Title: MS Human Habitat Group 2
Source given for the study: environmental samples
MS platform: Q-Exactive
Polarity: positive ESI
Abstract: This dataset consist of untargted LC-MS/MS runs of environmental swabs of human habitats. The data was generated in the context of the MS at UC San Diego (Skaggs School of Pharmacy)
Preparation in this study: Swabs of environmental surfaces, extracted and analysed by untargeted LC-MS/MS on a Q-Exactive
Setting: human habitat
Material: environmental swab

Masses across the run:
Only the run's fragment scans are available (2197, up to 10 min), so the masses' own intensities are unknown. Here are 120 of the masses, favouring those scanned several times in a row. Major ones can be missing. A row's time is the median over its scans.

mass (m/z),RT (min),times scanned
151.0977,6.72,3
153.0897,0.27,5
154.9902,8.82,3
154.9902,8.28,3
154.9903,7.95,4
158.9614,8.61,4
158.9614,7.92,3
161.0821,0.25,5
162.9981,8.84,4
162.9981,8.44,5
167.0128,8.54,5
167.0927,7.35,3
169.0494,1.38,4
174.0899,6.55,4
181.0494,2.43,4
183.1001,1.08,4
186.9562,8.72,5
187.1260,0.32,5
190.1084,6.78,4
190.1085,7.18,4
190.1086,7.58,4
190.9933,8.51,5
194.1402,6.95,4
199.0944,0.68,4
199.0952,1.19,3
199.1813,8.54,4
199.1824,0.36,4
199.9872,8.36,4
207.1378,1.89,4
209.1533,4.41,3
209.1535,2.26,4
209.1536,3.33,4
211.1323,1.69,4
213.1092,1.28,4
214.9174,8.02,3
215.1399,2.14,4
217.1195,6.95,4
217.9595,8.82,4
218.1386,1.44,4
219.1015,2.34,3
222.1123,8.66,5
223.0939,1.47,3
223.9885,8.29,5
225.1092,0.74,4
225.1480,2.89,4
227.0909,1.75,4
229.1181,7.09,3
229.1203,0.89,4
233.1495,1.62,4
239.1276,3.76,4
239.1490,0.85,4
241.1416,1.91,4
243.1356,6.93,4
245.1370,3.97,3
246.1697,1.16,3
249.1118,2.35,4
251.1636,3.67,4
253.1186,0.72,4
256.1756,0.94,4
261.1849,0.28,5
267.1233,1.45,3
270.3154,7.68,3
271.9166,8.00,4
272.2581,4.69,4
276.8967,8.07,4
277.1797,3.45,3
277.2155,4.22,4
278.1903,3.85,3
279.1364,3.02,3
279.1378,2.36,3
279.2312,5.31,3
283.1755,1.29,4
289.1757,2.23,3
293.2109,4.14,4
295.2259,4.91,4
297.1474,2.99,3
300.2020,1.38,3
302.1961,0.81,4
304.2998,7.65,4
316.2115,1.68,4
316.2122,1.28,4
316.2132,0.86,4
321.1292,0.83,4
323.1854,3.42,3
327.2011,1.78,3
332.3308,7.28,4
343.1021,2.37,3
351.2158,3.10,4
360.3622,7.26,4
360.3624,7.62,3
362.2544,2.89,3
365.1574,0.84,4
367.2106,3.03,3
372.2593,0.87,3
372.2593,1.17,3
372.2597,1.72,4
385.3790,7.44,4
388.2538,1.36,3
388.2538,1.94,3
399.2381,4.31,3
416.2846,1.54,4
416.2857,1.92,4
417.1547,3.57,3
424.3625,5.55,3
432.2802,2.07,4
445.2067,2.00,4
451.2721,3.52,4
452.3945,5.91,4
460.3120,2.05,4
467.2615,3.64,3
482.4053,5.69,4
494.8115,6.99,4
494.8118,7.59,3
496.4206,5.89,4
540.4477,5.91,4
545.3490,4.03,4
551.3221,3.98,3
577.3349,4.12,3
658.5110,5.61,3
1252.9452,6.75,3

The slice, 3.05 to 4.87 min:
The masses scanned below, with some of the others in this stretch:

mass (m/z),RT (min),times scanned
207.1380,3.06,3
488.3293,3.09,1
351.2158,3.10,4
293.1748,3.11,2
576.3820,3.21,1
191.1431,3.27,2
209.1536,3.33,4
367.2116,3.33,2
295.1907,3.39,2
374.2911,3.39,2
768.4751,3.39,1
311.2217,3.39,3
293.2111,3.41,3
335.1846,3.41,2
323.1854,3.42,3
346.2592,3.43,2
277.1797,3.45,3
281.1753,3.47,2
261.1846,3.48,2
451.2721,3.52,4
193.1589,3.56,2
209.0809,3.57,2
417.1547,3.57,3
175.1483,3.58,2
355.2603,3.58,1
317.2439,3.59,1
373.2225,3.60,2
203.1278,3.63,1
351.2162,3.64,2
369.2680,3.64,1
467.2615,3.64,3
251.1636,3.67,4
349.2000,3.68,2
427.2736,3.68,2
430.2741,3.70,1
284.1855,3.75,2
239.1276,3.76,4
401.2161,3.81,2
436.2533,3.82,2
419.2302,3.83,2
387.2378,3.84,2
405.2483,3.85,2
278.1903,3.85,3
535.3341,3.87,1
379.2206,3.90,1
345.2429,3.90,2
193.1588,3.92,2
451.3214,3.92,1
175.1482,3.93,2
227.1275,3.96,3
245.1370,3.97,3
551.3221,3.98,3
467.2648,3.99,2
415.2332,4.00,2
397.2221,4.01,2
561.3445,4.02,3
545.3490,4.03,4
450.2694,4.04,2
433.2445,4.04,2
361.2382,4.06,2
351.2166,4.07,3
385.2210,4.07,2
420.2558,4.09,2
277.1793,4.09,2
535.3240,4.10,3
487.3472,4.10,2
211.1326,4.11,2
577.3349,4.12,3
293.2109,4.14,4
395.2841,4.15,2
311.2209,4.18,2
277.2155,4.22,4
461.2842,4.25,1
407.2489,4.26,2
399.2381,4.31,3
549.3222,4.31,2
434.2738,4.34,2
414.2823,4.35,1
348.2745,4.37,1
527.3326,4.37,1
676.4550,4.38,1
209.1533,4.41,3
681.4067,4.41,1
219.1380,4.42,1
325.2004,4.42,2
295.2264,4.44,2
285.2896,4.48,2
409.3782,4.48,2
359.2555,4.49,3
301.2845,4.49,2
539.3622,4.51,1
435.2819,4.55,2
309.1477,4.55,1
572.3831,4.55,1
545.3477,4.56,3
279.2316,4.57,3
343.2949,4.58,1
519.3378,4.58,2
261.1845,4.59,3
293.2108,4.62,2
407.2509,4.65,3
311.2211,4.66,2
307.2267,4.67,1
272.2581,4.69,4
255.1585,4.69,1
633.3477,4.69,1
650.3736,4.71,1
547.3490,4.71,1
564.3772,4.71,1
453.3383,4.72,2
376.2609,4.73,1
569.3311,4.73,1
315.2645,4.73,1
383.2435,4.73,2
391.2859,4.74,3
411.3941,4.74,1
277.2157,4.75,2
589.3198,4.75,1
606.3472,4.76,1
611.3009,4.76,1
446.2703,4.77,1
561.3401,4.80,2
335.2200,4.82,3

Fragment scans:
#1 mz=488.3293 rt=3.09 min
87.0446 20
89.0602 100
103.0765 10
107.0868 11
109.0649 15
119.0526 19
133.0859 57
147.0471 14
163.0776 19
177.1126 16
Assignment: Low-mass fragments fit 133.0859 C6H13O3+, 109.0649 C7H9O+, 89.0602 C4H9O2+, 87.0446 C4H7O2+. Possible markers: 133.0859 (polyethylene glycol unit), 89.0602 (polyethylene glycol unit).

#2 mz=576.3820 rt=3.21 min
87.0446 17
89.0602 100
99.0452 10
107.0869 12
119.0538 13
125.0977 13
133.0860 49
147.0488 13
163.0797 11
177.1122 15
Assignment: Low-mass fragments fit 133.0860 C6H13O3+, 89.0602 C4H9O2+, 87.0446 C4H7O2+. Possible markers: 133.0860 (polyethylene glycol unit), 89.0602 (polyethylene glycol unit).

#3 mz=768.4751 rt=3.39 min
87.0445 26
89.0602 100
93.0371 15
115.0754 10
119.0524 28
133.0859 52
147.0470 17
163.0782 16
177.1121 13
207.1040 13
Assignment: Low-mass fragments fit 133.0859 C6H13O3+, 115.0754 C6H11O2+, 89.0602 C4H9O2+, 87.0445 C4H7O2+. Possible markers: 133.0859 (polyethylene glycol unit), 89.0602 (polyethylene glycol unit).

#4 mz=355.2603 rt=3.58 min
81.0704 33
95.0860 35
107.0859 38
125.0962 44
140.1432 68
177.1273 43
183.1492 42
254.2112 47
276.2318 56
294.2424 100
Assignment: Candidate ion formulas, none certain: C19H35N2O4+ 0.13. Low-mass fragments fit 140.1432 C9H18N+, 107.0859 C8H11+, 95.0860 C7H11+, 81.0704 C6H9+.

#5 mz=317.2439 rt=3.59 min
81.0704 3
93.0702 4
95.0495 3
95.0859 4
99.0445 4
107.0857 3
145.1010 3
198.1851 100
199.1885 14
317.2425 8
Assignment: Candidate ion formulas, none certain: C16H33N2O4+ 0.29.

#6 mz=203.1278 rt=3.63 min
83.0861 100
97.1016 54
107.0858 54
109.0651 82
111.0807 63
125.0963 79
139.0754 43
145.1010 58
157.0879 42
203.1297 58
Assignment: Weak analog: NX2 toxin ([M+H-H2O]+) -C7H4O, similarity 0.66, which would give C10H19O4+. Candidate ion formulas, none certain: C10H19O4+ 0.78. If right, neutral C10H18O4, [M+H]+. Under C10H19O4+: fragment formulas: 139.0754 C8H11O2+, 111.0807 C7H11O+, 109.0651 C7H9O+, 107.0858 C8H11+, 97.1016 C7H13+, 83.0861 C6H11+.

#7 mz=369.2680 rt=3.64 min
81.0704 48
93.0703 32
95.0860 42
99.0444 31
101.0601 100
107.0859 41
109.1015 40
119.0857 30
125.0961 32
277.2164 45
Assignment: Low-mass fragments fit 119.0857 C9H11+, 109.1015 C8H13+, 107.0859 C8H11+, 101.0601 C5H9O2+, 99.0444 C5H7O2+, 95.0860 C7H11+, 93.0703 C7H9+, 81.0704 C6H9+.

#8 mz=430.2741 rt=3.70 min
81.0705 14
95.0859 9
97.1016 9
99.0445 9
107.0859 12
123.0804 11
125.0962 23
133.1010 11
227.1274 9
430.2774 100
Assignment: Candidate ion formulas, none certain: C29H36NO2+ 0.84. Under C29H36NO2+: assigned product ions: 133.1010 C10H13+, 107.0859 C8H11+, 99.0445 C5H7O2+, 97.1016 C7H13+, 95.0859 C7H11+, 81.0705 C6H9+.

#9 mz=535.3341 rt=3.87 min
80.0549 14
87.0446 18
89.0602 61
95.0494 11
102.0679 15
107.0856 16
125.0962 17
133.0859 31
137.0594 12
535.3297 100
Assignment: Low-mass fragments fit 133.0859 C6H13O3+, 107.0856 C8H11+, 95.0494 C6H7O+, 89.0602 C4H9O2+, 87.0446 C4H7O2+. Possible markers: 133.0859 (polyethylene glycol unit), 89.0602 (polyethylene glycol unit).

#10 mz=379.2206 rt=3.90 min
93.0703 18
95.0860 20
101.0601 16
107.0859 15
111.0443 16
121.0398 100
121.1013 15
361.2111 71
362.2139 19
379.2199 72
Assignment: Candidate ion formulas, none certain: C18H32N2NaO5+ 0.15. Mass differences fit H2O to 361.2111. Low-mass fragments fit 121.1013 C9H13+, 111.0443 C6H7O2+, 107.0859 C8H11+, 101.0601 C5H9O2+, 95.0860 C7H11+, 93.0703 C7H9+.

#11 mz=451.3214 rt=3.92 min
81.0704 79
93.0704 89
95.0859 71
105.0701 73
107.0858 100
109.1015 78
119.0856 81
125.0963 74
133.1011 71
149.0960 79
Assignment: Candidate ion formulas, none certain: C30H43O3+ 0.67. Under C30H43O3+: assigned ions: 149.0960 C10H13O+, 133.1011 C10H13+, 119.0856 C9H11+, 109.1015 C8H13+, 107.0858 C8H11+, 105.0701 C8H9+, 95.0859 C7H11+, 93.0704 C7H9+, 81.0704 C6H9+.

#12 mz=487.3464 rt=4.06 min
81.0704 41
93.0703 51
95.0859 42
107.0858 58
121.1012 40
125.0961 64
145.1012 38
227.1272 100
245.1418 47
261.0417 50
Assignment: Low-mass fragments fit 145.1012 C11H13+, 121.1012 C9H13+, 107.0858 C8H11+, 95.0859 C7H11+, 93.0703 C7H9+, 81.0704 C6H9+.

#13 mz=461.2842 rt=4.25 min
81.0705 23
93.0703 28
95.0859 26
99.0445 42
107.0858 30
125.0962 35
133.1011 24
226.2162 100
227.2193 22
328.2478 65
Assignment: Candidate ion formulas, none certain: C22H41N2O8+ 0.10. Low-mass fragments fit 133.1011 C10H13+, 107.0858 C8H11+, 99.0445 C5H7O2+, 95.0859 C7H11+, 93.0703 C7H9+, 81.0705 C6H9+.

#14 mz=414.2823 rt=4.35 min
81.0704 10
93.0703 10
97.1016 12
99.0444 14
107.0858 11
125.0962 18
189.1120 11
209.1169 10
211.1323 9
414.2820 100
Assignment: Low-mass fragments fit 107.0858 C8H11+, 99.0444 C5H7O2+, 97.1016 C7H13+, 93.0703 C7H9+, 81.0704 C6H9+.

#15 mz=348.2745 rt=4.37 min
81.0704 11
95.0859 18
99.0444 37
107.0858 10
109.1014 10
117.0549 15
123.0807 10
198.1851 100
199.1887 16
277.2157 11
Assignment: Best ion formula, uncertain: C18H38NO5+. (p = 0.78).
Assigned peaks:
81.0704 C6H9+
95.0859 C7H11+
99.0444 C5H7O2+
107.0858 C8H11+
109.1014 C8H13+
117.0549 C5H9O3+
198.1851 C12H24NO+
277.2157 C18H29O2+

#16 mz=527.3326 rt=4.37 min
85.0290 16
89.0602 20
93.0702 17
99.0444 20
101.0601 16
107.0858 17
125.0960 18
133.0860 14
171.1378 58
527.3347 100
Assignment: Low-mass fragments fit 133.0860 C6H13O3+, 107.0858 C8H11+, 101.0601 C5H9O2+, 99.0444 C5H7O2+, 93.0702 C7H9+, 89.0602 C4H9O2+, 85.0290 C4H5O2+. Possible markers: 133.0860 (polyethylene glycol unit), 89.0602 (polyethylene glycol unit).

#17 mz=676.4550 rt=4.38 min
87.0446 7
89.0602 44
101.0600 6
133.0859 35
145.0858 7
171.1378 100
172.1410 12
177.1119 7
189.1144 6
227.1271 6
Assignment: Low-mass fragments fit 145.0858 C7H13O3+, 133.0859 C6H13O3+, 101.0600 C5H9O2+, 89.0602 C4H9O2+, 87.0446 C4H7O2+. Possible markers: 133.0859 (polyethylene glycol unit), 89.0602 (polyethylene glycol unit).

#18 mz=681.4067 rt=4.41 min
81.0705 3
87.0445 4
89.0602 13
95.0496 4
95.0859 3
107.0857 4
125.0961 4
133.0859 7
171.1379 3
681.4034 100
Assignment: Low-mass fragments fit 171.1379 C10H19O2+, 133.0859 C6H13O3+, 107.0857 C8H11+, 95.0859 C7H11+, 95.0496 C6H7O+, 89.0602 C4H9O2+, 87.0445 C4H7O2+, 81.0705 C6H9+. Possible markers: 133.0859 (polyethylene glycol unit), 89.0602 (polyethylene glycol unit).

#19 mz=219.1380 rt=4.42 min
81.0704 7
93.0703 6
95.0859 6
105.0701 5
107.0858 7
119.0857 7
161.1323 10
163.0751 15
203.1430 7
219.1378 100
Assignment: The ion is C14H19O2+. (p = 1.00).
Assigned peaks:
81.0704 C6H9+
93.0703 C7H9+
95.0859 C7H11+
105.0701 C8H9+
107.0858 C8H11+
119.0857 C9H11+
161.1323 C12H17+
163.0751 C10H11O2+
219.1378 precursor

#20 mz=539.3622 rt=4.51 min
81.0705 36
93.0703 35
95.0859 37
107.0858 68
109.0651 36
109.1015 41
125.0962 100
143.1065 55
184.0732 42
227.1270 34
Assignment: Candidate ion formulas, none certain: C28H51N4O4S+ 0.35. Low-mass fragments fit 143.1065 C8H15O2+, 109.1015 C8H13+, 109.0651 C7H9O+, 107.0858 C8H11+, 95.0859 C7H11+, 93.0703 C7H9+, 81.0705 C6H9+.

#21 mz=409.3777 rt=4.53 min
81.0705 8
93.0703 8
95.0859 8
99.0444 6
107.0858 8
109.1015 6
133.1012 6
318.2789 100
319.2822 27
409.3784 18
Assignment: Candidate ion formulas, none certain: C25H49N2O2+ 0.16. Low-mass fragments fit 133.1012 C10H13+, 109.1015 C8H13+, 107.0858 C8H11+, 99.0444 C5H7O2+, 95.0859 C7H11+, 93.0703 C7H9+, 81.0705 C6H9+.

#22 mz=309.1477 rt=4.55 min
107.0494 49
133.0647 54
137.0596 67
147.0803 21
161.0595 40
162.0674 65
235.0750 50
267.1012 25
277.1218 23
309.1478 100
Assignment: The ion is C20H21O3+. (p = 0.98).
Assigned peaks:
107.0494 C7H7O+
133.0647 C9H9O+
137.0596 C8H9O2+
147.0803 C10H11O+
161.0595 C10H9O2+
162.0674 C10H10O2+•
235.0750 C16H11O2+
267.1012 C17H15O3+
277.1218 C19H17O2+
309.1478 precursor

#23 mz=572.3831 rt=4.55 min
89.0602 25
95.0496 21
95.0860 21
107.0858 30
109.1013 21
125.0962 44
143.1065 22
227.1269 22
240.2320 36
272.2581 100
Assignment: Low-mass fragments fit 143.1065 C8H15O2+, 109.1013 C8H13+, 107.0858 C8H11+, 95.0860 C7H11+, 95.0496 C6H7O+, 89.0602 C4H9O2+. Possible markers: 89.0602 (polyethylene glycol unit).

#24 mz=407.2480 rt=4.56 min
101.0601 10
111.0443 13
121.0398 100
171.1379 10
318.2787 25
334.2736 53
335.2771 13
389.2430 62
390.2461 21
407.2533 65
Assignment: Low-mass fragments fit 171.1379 C10H19O2+, 111.0443 C6H7O2+, 101.0601 C5H9O2+.

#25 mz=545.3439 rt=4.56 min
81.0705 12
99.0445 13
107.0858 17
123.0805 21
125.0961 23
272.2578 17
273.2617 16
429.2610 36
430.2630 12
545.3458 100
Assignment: Likely formula C30H50O7 ([M+Na]+, ion C30H50NaO7+). (p = 0.76).
Assigned peaks:
81.0705 C6H9+
99.0445 C5H7O2+
107.0858 C8H11+
429.2610 C24H38NaO5+
545.3458 precursor
Chance of each structure for C30H50O7 [M+Na]+:
CC(C)(O)C1CCC(C)(C2CCC(C)(C3CCC(C4(C)CCC5(OC(C)(C)C6CCC5(C)O6)O4)O3)O2)O1 (0.11)
none of these (0.89)

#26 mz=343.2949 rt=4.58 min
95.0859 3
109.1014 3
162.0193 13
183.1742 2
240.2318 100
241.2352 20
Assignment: The ion is C19H39N2O3+. (p = 1.00). Class: Carboxylic acids and derivatives.
Assigned peaks:
240.2318 C15H30NO+

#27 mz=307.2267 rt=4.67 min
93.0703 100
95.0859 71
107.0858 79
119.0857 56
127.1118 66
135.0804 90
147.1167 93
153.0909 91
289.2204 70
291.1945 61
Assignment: Likely formula C19H30O3 ([M+H]+, ion C19H31O3+). (p = 0.80).
Assigned peaks:
93.0703 C7H9+
95.0859 C7H11+
107.0858 C8H11+
119.0857 C9H11+
127.1118 C8H15O+
135.0804 C9H11O+
147.1167 C11H15+
153.0909 C9H13O2+
291.1945 C18H27O3+

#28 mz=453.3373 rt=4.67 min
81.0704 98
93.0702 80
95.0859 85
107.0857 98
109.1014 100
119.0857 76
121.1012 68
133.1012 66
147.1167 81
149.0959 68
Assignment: The ion is C30H45O3+. (p = 1.00).
Assigned peaks:
81.0704 C6H9+
93.0702 C7H9+
95.0859 C7H11+
107.0857 C8H11+
109.1014 C8H13+
119.0857 C9H11+
121.1012 C9H13+
133.1012 C10H13+
147.1167 C11H15+
149.0959 C10H13O+

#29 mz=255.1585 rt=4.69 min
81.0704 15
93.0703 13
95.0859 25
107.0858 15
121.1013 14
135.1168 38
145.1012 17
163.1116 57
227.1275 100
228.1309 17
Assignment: Likely formula C14H22O4 ([M+H]+, ion C14H23O4+). (p = 1.00).
Assigned peaks:
81.0704 C6H9+
93.0703 C7H9+
95.0859 C7H11+
107.0858 C8H11+
121.1013 C9H13+
135.1168 C10H15+
145.1012 C11H13+
163.1116 C11H15O+
227.1275 C12H19O4+

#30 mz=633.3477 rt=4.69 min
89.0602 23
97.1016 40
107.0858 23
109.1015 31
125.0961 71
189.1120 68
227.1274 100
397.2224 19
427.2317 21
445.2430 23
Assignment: Best ion formula, uncertain: C31H53O13+. This ion alone may not settle the call. (p = 0.85).
Assigned peaks:
89.0602 C4H9O2+
97.1016 C7H13+
107.0858 C8H11+
109.1015 C8H13+
189.1120 C9H17O4+
227.1274 C12H19O4+
397.2224 C21H33O7+
427.2317 C22H35O8+
445.2430 C22H37O9+

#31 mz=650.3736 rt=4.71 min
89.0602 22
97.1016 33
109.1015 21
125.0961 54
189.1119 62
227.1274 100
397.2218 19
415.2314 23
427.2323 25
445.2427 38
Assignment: Best ion formula, uncertain: C31H56NO13+.
Assigned peaks:
89.0602 C4H9O2+
97.1016 C7H13+
109.1015 C8H13+
189.1119 C9H17O4+
227.1274 C12H19O4+
397.2218 C21H33O7+
415.2314 C21H35O8+
427.2323 C22H35O8+
445.2427 C22H37O9+

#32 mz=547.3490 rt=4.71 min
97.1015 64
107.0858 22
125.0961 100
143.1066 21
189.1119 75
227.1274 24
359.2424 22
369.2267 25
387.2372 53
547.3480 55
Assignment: Likely formula C28H50O10 ([M+H]+, ion C28H51O10+). (p = 0.85).
Assigned peaks:
97.1015 C7H13+
107.0858 C8H11+
143.1066 C8H15O2+
189.1119 C9H17O4+
227.1274 C12H19O4+
359.2424 C19H35O6+
369.2267 C20H33O6+
387.2372 C20H35O7+
547.3480 precursor

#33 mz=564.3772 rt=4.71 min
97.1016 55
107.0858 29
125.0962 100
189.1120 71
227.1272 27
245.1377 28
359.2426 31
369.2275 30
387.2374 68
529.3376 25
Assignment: Elutes with scan 32, and together they fit one molecule, C28H50O10, as [M+H]+ there and [M+NH4]+ here. So this ion is probably C28H54NO10+.
Assigned peaks:
97.1016 C7H13+
107.0858 C8H11+
189.1120 C9H17O4+
227.1272 C12H19O4+
245.1377 C12H21O5+
359.2426 C19H35O6+
387.2374 C20H35O7+
529.3376 C28H49O9+

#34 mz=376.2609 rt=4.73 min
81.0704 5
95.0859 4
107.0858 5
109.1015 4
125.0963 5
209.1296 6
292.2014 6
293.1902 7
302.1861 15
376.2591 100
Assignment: [M+H]+ of C21H33N3O3; best candidate, uncertain: CC(C)(C)C(=O)Nc1cc(NC(=O)C(C)(C)C)cc(NC(=O)C(C)(C)C)c1. A better scan would help confirm this. (p = 0.56).
Assigned peaks:
81.0704 C6H9+
95.0859 C7H11+
107.0858 C8H11+
109.1015 C8H13+
292.2014 C16H26N3O2+
302.1861 C17H24N3O2+
376.2591 precursor
Chance of each structure for C21H33N3O3 [M+H]+:
CC(C)(C)C(=O)Nc1cc(NC(=O)C(C)(C)C)cc(NC(=O)C(C)(C)C)c1 (0.56)
N-[3,5-bis(2-methylbutanoylamino)phenyl]-2-methylbutanamide, CCC(C)C(=O)Nc1cc(NC(=O)C(C)CC)cc(NC(=O)C(C)CC)c1 (0.03)
none of these (0.41)

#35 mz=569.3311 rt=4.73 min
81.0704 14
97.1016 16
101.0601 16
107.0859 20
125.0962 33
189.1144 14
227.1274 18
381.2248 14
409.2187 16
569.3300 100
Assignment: Appears at about the same time as scan 32, and the two masses fit one molecule, C28H50O10, as [M+H]+ there and [M+Na]+ here. The ion is then C28H50NaO10+.
Assigned peaks:
81.0704 C6H9+
97.1016 C7H13+
101.0601 C5H9O2+
107.0859 C8H11+
227.1274 C12H19O4+
381.2248 C19H34NaO6+
409.2187 C20H34NaO7+
569.3300 precursor

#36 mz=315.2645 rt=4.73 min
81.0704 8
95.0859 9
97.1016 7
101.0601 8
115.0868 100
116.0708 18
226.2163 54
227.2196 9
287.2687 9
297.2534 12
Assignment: Likely formula C17H34N2O3 ([M+H]+, ion C17H35N2O3+). (p = 0.96).
Assigned peaks:
81.0704 C6H9+
95.0859 C7H11+
97.1016 C7H13+
101.0601 C5H9O2+
115.0868 C5H11N2O+
116.0708 C5H10NO2+
226.2163 C14H28NO+
287.2687 C16H35N2O2+
297.2534 C17H33N2O2+

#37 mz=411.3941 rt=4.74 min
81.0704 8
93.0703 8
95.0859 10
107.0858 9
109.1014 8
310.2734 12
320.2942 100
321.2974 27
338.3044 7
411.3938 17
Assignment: Candidate ion formulas, none certain: C25H51N2O2+ 0.30. Low-mass fragments fit 109.1014 C8H13+, 107.0858 C8H11+, 95.0859 C7H11+, 93.0703 C7H9+, 81.0704 C6H9+.

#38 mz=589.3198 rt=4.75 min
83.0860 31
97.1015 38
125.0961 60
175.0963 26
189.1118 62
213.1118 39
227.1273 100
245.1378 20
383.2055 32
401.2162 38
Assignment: Best ion formula, uncertain: C29H49O12+.
Assigned peaks:
83.0860 C6H11+
97.1015 C7H13+
175.0963 C8H15O4+
189.1118 C9H17O4+
213.1118 C11H17O4+
227.1273 C12H19O4+
245.1378 C12H21O5+
383.2055 C20H31O7+
401.2162 C20H33O8+

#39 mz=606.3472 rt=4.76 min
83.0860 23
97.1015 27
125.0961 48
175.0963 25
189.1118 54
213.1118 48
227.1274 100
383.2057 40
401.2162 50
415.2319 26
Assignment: Best ion formula, uncertain: C29H52NO12+.
Assigned peaks:
83.0860 C6H11+
97.1015 C7H13+
175.0963 C8H15O4+
189.1118 C9H17O4+
213.1118 C11H17O4+
227.1274 C12H19O4+
383.2057 C20H31O7+
401.2162 C20H33O8+
415.2319 C21H35O8+

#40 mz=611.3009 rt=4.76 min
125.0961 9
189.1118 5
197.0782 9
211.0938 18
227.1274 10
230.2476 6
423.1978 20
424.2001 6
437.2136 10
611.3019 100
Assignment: Best ion formula, uncertain: C29H48NaO12+.
Assigned peaks:
189.1118 C9H17O4+
197.0782 C8H14NaO4+
211.0938 C9H16NaO4+
227.1274 C12H19O4+
423.1978 C20H32NaO8+
437.2136 C21H34NaO8+
611.3019 precursor

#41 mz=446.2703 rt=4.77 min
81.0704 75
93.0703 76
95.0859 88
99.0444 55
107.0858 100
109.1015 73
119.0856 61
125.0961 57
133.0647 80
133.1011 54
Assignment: Candidate ion formulas, none certain: C29H36NO3+ 0.26. Low-mass fragments fit 133.1011 C10H13+, 119.0856 C9H11+, 109.1015 C8H13+, 107.0858 C8H11+, 99.0444 C5H7O2+, 95.0859 C7H11+, 93.0703 C7H9+, 81.0704 C6H9+.

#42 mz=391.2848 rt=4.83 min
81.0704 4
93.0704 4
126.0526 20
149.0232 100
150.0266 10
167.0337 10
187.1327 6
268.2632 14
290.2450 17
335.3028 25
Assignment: Likely formula C24H38O4 ([M+H]+, ion C24H39O4+). (p = 0.90). Class: Benzene and substituted derivatives.
Assigned peaks:
149.0232 C8H5O3+
167.0337 C8H7O4+
187.1327 C10H19O3+

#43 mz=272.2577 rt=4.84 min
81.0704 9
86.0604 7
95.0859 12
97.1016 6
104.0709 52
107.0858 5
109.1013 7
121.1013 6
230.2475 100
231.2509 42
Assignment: Mass differences fit C2H2O to 230.2475. Low-mass fragments fit 104.0709 C4H10NO2+, 97.1016 C7H13+, 86.0604 C4H8NO+.

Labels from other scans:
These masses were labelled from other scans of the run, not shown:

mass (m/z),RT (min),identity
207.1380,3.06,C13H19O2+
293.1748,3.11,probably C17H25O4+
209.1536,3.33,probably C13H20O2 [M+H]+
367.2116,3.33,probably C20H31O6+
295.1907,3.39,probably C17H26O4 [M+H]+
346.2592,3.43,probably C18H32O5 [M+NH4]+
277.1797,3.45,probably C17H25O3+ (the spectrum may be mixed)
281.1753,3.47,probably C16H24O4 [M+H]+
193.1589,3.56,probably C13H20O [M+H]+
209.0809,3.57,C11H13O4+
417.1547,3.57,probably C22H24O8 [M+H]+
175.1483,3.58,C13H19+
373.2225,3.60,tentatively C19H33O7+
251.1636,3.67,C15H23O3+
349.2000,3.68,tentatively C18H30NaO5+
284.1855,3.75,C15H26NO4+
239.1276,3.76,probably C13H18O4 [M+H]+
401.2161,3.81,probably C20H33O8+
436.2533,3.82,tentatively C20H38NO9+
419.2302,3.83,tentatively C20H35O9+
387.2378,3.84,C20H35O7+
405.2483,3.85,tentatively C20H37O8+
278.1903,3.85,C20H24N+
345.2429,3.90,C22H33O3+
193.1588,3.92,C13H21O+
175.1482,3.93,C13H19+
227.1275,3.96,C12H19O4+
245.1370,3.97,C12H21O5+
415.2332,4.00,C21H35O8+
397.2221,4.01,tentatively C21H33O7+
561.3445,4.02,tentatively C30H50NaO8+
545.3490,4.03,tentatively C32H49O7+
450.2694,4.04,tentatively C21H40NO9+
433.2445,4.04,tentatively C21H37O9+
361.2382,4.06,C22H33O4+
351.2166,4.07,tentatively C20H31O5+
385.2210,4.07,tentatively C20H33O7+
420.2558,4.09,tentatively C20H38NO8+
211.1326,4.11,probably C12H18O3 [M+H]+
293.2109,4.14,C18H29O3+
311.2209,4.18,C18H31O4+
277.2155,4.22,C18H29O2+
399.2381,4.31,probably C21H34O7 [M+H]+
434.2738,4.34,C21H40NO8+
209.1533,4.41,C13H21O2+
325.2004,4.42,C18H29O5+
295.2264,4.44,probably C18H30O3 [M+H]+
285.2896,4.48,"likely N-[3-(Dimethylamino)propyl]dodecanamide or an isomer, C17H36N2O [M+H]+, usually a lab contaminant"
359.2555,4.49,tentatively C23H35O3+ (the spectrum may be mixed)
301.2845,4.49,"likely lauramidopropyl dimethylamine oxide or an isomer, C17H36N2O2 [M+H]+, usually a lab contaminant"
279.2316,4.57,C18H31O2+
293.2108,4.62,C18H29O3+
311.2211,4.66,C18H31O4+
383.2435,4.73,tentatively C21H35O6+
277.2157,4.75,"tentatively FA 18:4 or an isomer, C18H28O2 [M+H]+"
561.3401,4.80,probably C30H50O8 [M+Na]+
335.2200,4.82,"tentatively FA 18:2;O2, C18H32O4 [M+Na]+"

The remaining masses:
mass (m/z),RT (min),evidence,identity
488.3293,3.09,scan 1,unlabelled
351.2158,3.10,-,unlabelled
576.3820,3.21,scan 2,unlabelled
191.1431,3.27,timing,probably [M+H-H2O]+ of the molecule that gives 209.1536 (C13H20O2)
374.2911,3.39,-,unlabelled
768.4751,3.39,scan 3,unlabelled
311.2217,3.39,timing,probably [M+H-H2O]+ of the molecule that gives 346.2592 (C18H32O5)
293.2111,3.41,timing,probably [M+H-2H2O]+ of the molecule that gives 346.2592 (C18H32O5)
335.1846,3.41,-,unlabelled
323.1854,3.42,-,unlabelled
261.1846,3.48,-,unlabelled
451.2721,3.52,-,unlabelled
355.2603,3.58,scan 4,unlabelled
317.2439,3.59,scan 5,unlabelled
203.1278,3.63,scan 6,unlabelled
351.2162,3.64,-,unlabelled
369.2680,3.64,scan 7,unlabelled
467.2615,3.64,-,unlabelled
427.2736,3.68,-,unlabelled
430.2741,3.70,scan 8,unlabelled
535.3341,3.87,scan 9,unlabelled
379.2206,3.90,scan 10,unlabelled
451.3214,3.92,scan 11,unlabelled
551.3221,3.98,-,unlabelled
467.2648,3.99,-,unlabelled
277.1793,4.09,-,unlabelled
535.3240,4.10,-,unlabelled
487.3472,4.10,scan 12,unlabelled
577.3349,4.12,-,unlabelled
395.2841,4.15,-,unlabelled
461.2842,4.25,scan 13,unlabelled
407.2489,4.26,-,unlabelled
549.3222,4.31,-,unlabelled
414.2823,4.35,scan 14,unlabelled
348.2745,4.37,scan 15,tentatively C18H38NO5+
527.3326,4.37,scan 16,unlabelled
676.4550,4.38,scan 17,unlabelled
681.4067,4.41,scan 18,unlabelled
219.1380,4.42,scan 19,C14H19O2+
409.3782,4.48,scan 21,unlabelled
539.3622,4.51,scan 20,unlabelled
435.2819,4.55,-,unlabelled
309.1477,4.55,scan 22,C20H21O3+
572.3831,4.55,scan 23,unlabelled
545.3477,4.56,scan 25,probably C30H50O7 [M+Na]+
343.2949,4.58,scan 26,C19H39N2O3+
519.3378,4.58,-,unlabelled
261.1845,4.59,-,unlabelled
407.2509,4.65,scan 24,unlabelled
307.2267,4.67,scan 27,probably C19H30O3 [M+H]+
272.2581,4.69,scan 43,unlabelled
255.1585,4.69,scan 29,probably C14H22O4 [M+H]+
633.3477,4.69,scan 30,tentatively C31H53O13+
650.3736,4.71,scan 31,tentatively C31H56NO13+
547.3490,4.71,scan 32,probably C28H50O10 [M+H]+
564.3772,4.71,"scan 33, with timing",probably [M+NH4]+ of the molecule that gives 547.3490 (C28H50O10)
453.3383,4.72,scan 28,C30H45O3+
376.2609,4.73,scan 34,"tentatively CC(C)(C)C(=O)Nc1cc(NC(=O)C(C)(C)C)cc(NC(=O)C(C)(C)C)c1, C21H33N3O3 [M+H]+, usually a lab contaminant"
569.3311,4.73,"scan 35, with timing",probably [M+Na]+ of the molecule that gives 547.3490 (C28H50O10)
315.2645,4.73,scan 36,probably C17H34N2O3 [M+H]+
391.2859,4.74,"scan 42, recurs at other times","probably C24H38O4 [M+H]+ (perhaps background, or a peak's tail)"
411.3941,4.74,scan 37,unlabelled
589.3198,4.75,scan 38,tentatively C29H49O12+
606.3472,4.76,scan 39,tentatively C29H52NO12+
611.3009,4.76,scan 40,tentatively C29H48NaO12+
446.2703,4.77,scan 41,unlabelled

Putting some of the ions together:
- At 3.33 min, 2 masses probably come from one molecule, C13H20O2: 209.1536 [M+H]+ and 191.1431 [M+H-H2O]+.
- At 3.43 min, 3 masses probably come from one molecule, C18H32O5: 346.2592 [M+NH4]+, 311.2217 [M+H-H2O]+ and 293.2111 [M+H-2H2O]+.
- At 4.71 min, 3 masses probably come from one molecule, C28H50O10: 547.3490 [M+H]+, 569.3311 [M+Na]+ and 564.3772 [M+NH4]+.